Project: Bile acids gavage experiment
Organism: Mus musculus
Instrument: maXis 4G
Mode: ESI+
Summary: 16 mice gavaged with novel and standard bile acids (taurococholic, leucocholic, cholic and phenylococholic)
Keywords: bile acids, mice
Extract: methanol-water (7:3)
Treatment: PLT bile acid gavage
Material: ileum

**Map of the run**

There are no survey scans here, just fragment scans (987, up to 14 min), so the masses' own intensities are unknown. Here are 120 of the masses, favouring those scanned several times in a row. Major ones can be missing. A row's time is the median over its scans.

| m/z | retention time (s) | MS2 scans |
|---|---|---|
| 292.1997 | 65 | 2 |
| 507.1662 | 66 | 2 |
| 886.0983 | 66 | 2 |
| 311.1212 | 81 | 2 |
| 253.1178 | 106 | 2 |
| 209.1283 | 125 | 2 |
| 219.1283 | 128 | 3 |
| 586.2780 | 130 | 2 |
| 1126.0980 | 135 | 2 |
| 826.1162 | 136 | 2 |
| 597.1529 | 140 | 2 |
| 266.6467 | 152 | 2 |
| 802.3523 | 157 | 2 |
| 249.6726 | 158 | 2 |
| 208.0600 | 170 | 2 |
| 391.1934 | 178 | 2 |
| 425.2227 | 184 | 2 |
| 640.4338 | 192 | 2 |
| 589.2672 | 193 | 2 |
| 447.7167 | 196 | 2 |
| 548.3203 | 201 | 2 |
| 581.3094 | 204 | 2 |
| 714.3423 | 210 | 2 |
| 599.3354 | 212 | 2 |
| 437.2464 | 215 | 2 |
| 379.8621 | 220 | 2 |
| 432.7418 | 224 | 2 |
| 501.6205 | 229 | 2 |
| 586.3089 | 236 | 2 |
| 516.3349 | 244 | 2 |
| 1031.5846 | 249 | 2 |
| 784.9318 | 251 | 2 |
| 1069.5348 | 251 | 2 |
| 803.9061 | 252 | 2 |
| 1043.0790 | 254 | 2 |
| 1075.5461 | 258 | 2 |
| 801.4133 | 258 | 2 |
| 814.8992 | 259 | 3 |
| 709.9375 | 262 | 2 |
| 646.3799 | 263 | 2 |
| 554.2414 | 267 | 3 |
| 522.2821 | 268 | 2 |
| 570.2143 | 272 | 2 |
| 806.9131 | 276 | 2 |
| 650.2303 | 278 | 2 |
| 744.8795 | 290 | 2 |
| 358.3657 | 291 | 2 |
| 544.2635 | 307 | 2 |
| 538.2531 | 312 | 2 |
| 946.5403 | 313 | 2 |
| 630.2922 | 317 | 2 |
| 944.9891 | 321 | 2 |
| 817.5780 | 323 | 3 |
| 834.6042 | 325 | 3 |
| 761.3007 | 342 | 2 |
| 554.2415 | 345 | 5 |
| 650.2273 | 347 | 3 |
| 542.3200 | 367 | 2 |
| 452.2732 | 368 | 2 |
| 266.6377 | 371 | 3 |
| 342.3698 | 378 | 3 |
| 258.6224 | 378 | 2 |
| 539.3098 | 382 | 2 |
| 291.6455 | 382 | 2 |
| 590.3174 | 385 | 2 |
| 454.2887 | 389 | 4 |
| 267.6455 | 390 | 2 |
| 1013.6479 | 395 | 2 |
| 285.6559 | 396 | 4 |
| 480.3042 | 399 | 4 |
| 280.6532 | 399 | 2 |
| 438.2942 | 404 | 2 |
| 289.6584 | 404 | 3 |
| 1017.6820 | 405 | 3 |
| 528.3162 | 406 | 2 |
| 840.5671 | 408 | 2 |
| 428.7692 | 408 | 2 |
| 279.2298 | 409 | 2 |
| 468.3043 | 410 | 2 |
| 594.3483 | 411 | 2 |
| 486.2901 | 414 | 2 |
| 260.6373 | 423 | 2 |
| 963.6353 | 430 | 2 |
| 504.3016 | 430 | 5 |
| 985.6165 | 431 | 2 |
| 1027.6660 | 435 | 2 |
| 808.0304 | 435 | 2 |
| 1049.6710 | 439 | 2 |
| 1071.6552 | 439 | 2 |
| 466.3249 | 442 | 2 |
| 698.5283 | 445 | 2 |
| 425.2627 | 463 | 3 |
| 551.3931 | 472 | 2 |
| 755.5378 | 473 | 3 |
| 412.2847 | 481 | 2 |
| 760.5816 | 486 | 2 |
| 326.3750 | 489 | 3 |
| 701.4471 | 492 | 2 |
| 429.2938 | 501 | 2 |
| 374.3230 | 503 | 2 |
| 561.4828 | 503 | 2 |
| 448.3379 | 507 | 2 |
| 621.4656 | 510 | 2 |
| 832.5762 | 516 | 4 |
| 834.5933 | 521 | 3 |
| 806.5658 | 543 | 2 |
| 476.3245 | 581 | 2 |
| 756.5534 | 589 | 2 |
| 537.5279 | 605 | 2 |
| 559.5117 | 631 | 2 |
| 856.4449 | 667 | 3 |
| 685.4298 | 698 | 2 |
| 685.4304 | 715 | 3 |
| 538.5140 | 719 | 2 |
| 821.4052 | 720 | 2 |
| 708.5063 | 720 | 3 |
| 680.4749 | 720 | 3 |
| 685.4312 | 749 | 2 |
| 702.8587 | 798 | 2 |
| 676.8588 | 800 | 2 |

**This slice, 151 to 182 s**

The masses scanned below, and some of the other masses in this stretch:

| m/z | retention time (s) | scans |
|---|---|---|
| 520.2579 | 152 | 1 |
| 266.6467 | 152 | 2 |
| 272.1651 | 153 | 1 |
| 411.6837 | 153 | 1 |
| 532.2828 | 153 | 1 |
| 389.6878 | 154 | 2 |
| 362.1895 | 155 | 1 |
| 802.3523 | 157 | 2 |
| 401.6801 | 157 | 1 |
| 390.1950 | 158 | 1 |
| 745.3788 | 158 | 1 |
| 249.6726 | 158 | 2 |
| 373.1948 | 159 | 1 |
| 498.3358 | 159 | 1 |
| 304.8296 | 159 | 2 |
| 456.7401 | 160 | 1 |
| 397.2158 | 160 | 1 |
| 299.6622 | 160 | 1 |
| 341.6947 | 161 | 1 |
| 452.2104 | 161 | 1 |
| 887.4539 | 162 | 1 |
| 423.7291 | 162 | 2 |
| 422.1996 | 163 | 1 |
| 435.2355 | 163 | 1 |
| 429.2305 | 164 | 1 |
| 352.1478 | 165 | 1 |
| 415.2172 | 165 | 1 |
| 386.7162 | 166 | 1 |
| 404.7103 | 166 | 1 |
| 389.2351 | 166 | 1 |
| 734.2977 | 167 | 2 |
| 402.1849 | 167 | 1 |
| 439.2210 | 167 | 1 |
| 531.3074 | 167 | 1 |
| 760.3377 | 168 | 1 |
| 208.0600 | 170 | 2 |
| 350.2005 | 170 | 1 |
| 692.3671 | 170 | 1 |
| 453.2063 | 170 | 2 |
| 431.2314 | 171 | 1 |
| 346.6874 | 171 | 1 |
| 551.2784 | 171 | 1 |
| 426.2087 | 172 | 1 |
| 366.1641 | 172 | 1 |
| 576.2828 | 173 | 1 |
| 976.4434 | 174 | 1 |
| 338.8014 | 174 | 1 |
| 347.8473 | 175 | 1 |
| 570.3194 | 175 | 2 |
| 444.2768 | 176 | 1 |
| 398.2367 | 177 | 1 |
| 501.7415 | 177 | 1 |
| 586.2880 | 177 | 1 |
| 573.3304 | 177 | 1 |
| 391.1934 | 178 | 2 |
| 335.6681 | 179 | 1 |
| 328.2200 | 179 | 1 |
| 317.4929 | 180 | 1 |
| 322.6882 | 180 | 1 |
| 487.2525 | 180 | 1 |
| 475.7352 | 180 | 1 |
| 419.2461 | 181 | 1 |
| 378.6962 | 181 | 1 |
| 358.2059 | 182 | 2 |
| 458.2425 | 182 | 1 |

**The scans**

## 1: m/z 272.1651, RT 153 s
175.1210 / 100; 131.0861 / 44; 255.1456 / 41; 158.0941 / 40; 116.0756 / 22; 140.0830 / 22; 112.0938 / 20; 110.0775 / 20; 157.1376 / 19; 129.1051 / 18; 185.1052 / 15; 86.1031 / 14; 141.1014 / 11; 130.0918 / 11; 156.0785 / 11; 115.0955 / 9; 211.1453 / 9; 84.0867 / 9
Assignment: Low-mass fragments fit 131.0861 C10H11+.

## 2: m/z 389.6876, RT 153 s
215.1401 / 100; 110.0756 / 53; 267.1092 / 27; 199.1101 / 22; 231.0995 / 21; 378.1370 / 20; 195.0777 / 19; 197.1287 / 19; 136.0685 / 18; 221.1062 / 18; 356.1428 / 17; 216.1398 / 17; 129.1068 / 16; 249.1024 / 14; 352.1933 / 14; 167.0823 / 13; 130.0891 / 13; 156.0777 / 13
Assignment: Low-mass fragments fit 167.0823 C8H11N2O2+, 156.0777 C6H10N3O2+.

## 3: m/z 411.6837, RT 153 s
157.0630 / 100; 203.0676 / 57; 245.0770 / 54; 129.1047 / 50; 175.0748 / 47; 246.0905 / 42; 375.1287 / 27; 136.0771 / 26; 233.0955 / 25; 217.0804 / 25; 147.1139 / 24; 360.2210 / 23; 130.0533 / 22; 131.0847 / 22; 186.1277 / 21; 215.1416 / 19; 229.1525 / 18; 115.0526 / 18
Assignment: Low-mass fragments fit 147.1139 C6H15N2O2+.

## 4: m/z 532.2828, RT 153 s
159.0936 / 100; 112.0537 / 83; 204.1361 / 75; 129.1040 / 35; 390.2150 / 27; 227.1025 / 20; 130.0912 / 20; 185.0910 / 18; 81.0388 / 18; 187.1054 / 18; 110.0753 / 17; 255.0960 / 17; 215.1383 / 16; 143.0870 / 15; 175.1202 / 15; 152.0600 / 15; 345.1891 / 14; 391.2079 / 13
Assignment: Tentative composition C25H38N7O6+. This scan alone may not settle the call.

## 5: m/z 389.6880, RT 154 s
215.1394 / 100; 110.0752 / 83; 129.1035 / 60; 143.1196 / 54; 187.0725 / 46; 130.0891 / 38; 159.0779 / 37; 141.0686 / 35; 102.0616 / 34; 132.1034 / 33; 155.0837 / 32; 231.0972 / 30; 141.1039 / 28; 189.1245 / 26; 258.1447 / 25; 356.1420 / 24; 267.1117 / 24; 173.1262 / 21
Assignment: No confident match or formula.

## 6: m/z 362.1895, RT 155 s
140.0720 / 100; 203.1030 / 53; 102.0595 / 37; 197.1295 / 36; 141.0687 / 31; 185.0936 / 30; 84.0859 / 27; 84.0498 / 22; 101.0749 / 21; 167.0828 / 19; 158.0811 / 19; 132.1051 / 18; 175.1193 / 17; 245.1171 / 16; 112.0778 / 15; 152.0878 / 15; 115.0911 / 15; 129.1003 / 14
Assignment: Composition C15H28N3O7+; not identified further. This scan alone may not settle the call.

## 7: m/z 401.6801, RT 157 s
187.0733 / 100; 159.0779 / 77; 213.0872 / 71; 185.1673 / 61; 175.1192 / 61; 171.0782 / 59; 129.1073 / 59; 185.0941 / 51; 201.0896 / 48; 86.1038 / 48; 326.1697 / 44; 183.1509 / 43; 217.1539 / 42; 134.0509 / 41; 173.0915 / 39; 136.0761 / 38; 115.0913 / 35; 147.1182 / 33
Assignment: Low-mass fragments fit 136.0761 C8H10NO+.

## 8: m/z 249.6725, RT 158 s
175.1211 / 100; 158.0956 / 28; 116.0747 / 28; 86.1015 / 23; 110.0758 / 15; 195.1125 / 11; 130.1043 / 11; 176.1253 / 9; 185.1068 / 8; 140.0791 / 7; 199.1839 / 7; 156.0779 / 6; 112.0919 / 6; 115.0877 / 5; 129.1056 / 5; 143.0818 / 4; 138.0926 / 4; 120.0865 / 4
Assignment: Unassigned.

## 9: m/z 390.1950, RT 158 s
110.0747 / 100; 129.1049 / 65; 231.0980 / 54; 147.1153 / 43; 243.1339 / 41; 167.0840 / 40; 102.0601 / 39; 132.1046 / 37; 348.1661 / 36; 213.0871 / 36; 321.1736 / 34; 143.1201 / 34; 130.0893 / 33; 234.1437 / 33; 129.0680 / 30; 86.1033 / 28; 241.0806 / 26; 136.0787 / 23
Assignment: Unassigned.

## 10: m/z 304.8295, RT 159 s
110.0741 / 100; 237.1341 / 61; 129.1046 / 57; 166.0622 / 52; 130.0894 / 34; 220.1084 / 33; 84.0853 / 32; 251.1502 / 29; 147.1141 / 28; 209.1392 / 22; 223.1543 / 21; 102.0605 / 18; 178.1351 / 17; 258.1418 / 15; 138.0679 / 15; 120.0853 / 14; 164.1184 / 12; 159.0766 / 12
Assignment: No confident match or formula.

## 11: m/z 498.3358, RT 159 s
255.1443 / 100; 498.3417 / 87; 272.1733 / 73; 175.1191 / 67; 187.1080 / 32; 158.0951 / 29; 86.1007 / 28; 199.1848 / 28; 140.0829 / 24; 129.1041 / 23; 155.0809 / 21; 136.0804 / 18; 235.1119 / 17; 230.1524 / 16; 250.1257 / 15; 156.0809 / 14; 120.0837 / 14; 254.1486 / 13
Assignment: C23H44N7O5+; most likely C23H43N7O5 as [M+H]+. No structure assigned. Estimated probability 0.84. Likely class: Polypeptides.
Fragment ions: 140.0829 C6H10N3O+ | 155.0809 C5H9N5O+• | 156.0809 C11H10N+ | 175.1191 C6H15N4O2+ | 187.1080 C8H15N2O3+ | 255.1443 C9H17N7O2+• | 272.1733 C11H22N5O3+ | 498.3417 precursor
Structure candidates for C23H43N7O5 [M+H]+, most likely first: CCC(C)C(N)C(=O)NC(C(=O)N1CCCC1C(=O)NC(CCCNC(=N)N)C(=O)O)C(C)CC (in silico) 5% | CCC(C)C(NC(=O)C(N)CC(C)C)C(=O)N1CCCC1C(=O)NC(CCCNC(=N)N)C(=O)O (in silico) 3% | CCC(C)C(N)C(=O)NC(CC(C)C)C(=O)N1CCCC1C(=O)NC(CCCNC(=N)N)C(=O)O (in silico) 3% | none of these 89%

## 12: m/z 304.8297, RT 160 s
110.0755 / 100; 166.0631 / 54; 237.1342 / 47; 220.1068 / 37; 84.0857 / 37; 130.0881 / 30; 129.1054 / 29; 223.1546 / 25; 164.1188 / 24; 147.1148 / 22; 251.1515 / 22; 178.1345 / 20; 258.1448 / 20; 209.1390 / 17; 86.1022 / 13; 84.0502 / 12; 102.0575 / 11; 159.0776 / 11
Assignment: No annotation.

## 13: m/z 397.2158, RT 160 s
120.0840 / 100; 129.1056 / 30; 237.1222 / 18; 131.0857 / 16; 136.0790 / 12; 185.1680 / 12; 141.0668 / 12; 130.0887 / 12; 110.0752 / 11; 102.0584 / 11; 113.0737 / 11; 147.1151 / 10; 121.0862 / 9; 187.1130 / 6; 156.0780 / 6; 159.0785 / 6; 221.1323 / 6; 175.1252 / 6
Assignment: Low-mass fragments fit 156.0780 C6H10N3O2+, 141.0668 C6H9N2O2+, 131.0857 C10H11+.

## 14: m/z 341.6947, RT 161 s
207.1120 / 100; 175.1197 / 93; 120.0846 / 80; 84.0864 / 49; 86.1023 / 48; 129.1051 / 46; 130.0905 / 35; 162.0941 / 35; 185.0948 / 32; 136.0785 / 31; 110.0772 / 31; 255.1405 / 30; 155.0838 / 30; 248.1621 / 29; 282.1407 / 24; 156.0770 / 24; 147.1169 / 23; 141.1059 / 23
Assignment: Not annotated.

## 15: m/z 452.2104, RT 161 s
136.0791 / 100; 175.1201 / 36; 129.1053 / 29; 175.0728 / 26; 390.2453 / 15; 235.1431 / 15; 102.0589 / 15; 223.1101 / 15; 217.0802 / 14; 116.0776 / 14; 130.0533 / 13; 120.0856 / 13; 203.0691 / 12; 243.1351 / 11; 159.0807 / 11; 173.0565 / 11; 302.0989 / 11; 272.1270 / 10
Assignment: Low-mass fragments fit 173.0565 C6H9N2O4+.

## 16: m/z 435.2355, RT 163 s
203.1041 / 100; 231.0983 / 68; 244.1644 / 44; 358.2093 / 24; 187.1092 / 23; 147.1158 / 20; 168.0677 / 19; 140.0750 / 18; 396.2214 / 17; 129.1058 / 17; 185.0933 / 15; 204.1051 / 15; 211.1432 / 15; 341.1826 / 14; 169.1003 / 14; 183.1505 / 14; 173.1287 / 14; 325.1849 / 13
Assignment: Probably not a sample metabolite as such: magnesium adduct ion, MgC15H38N3O8Na+. Estimated probability 0.59.

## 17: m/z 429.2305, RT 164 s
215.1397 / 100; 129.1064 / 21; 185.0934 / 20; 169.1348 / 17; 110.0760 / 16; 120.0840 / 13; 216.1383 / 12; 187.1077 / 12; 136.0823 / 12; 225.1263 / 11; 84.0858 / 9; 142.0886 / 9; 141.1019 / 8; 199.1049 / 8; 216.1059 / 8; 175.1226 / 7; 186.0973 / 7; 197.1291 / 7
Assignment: Tentative composition C19H33N4O7+. Estimated probability 0.84.
Fragment ions: 169.1348 C9H17N2O+ | 185.0934 C8H13N2O3+ | 187.1077 C8H15N2O3+ | 197.1291 C10H17N2O2+ | 199.1049 C4H15N4O5+ | 215.1397 C10H19N2O3+ | 216.1383 C12H16N4+• | 225.1263 C14H15N3+•

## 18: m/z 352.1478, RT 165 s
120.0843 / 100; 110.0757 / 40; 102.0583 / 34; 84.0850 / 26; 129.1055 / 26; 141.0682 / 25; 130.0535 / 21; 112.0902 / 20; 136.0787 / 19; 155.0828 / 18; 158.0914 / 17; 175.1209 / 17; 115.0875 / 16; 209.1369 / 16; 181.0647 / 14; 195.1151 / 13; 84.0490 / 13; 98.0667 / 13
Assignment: Tentative composition C16H22N3O6+. Much of the strong signal is not assigned to this ion.

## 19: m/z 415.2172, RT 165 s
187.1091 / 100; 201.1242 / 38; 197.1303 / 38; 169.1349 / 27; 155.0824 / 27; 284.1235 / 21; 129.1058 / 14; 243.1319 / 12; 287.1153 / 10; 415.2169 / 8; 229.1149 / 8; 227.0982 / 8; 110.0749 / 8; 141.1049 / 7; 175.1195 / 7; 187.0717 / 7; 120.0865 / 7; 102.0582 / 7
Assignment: Low-mass fragments fit 169.1349 C9H17N2O+, 155.0824 C7H11N2O2+.

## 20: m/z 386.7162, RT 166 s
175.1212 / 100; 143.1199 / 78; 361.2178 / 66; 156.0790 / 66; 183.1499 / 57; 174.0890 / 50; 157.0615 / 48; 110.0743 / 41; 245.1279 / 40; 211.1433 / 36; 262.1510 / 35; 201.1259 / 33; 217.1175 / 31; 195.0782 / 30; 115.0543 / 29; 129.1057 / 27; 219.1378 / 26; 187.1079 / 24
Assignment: Low-mass fragments fit 157.0615 C6H9N2O3+, 115.0543 C9H7+.

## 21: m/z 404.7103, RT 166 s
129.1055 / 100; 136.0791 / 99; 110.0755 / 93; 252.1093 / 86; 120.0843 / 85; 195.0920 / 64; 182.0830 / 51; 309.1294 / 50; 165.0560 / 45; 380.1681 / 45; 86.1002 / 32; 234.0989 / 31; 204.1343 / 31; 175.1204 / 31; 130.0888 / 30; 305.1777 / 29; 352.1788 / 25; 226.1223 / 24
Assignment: Unassigned.

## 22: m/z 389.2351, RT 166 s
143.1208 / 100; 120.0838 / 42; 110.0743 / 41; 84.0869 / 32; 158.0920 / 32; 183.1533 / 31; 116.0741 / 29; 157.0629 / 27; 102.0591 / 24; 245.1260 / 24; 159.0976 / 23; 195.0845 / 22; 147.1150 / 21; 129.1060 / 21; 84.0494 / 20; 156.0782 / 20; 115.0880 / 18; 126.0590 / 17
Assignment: Tentative composition C17H33N4O6+. This scan alone may not settle the call.

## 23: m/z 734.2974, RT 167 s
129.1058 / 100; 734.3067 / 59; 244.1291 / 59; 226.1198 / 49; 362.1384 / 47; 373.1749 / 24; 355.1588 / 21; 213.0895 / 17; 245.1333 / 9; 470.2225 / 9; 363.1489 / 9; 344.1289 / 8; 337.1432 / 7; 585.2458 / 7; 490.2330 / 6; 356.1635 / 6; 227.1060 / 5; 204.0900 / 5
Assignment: C29H48N7O13S+; most likely C29H47N7O13S as [M+H]+. No structure assigned. Estimated probability 0.92.
Fragment ions: 213.0895 C10H9N6+ | 226.1198 C10H16N3O3+ | 585.2458 C22H41N4O12S+ | 734.3067 precursor

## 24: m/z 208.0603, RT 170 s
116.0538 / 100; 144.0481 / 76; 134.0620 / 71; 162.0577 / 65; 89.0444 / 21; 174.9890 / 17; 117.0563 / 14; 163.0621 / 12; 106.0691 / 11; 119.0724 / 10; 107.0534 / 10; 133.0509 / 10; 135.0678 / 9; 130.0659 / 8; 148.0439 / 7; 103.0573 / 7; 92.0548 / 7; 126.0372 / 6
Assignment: Mass differences fit CH2O2 to 162.0577, C2H2O3 to 134.0620. Low-mass fragments fit 130.0659 C9H8N+.

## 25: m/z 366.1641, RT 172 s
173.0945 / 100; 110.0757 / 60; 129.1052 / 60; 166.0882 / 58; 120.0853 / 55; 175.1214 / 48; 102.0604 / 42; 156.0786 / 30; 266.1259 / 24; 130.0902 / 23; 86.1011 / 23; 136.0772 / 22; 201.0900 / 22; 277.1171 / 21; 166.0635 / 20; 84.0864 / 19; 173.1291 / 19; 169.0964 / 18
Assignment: Composition C17H24N3O6+; not identified further.

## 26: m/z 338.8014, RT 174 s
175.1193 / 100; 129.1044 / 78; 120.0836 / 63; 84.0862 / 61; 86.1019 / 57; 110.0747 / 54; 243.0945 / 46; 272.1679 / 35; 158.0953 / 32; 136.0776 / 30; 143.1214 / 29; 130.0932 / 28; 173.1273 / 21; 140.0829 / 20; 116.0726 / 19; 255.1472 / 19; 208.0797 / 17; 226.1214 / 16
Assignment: Not annotated.

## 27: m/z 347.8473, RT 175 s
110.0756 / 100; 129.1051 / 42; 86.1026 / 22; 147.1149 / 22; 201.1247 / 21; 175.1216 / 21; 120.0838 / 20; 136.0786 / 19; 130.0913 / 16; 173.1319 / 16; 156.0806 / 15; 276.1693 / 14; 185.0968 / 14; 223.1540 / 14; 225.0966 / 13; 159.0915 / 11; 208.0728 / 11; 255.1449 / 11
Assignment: No confident match or formula.

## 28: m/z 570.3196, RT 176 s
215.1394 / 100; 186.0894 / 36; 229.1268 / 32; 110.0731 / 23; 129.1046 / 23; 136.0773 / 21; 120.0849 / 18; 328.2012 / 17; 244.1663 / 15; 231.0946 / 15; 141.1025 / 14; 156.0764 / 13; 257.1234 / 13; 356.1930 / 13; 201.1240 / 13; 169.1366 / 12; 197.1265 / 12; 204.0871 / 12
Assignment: C25H44N7O8+; most likely C25H43N7O8 as [M+H]+. No structure assigned. Estimated probability 0.87. Likely class: Polypeptides. This scan alone may not settle the call.
Fragment ions: 136.0773 C8H10NO+ | 141.1025 C7H13N2O+ | 201.1240 C9H17N2O3+ | 204.0871 C8H14NO5+ | 215.1394 C10H19N2O3+ | 231.0946 C4H15N4O7+ | 244.1663 C11H22N3O3+

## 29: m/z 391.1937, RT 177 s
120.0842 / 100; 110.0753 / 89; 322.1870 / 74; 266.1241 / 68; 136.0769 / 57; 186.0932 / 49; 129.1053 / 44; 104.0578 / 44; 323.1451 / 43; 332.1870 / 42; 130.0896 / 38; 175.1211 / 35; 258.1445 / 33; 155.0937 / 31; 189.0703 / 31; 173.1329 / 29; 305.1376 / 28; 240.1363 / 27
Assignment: Low-mass fragments fit 173.1329 C13H17+, 155.0937 C6H11N4O+, 136.0769 C8H10NO+.

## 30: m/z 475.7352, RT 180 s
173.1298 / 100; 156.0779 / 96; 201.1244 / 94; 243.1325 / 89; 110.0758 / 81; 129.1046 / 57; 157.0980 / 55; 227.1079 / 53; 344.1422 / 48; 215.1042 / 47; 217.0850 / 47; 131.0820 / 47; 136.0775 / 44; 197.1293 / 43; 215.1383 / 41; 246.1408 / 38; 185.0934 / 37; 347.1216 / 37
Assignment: Low-mass fragments fit 173.1298 C8H17N2O2+, 157.0980 C7H13N2O2+, 156.0779 C6H10N3O2+, 131.0820 C5H11N2O2+.

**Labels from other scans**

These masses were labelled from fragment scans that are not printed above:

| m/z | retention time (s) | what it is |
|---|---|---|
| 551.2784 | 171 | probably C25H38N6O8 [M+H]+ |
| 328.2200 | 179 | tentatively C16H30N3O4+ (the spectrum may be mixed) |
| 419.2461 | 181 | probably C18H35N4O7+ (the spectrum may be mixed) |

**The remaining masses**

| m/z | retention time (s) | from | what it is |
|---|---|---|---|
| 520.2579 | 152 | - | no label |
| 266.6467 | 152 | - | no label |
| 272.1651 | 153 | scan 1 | no label |
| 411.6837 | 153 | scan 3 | no label |
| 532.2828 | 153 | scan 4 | tentatively C25H38N7O6+ |
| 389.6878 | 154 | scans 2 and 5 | no label |
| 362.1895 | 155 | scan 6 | probably C15H28N3O7+ |
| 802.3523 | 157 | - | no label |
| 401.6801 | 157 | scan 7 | no label |
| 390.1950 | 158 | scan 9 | no label |
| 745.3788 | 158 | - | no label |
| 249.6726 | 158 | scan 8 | no label |
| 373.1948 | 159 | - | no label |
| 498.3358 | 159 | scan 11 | probably C23H43N7O5 [M+H]+ |
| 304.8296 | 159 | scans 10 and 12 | no label |
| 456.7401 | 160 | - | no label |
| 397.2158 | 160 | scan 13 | no label |
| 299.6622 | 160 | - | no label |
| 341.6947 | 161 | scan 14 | no label |
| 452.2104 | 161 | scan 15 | no label |
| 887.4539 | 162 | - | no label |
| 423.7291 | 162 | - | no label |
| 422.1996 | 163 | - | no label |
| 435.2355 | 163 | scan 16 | probably a magnesium adduct ion |
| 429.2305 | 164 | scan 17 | tentatively C19H33N4O7+ |
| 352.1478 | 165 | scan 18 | tentatively C16H22N3O6+ (the spectrum may be mixed) |
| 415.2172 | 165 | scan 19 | no label |
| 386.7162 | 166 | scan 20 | no label |
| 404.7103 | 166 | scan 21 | no label |
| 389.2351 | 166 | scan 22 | tentatively C17H33N4O6+ |
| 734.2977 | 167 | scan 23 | probably C29H47N7O13S [M+H]+ |
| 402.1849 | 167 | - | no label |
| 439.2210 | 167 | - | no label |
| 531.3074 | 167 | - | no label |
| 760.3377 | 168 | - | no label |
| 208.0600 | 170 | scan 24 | no label |
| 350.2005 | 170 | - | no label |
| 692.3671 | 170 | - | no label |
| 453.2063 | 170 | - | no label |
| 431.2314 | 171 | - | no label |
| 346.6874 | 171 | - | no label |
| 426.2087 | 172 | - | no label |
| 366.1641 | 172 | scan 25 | probably C17H24N3O6+ |
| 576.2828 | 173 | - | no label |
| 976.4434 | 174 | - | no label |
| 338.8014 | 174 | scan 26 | no label |
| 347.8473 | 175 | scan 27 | no label |
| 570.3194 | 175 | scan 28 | probably C25H43N7O8 [M+H]+ |
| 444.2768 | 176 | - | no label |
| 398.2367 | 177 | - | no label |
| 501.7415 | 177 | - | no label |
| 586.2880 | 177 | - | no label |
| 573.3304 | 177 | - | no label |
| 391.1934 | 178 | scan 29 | no label |
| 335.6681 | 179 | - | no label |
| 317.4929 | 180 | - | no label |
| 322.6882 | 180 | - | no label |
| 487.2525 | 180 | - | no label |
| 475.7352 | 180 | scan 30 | no label |
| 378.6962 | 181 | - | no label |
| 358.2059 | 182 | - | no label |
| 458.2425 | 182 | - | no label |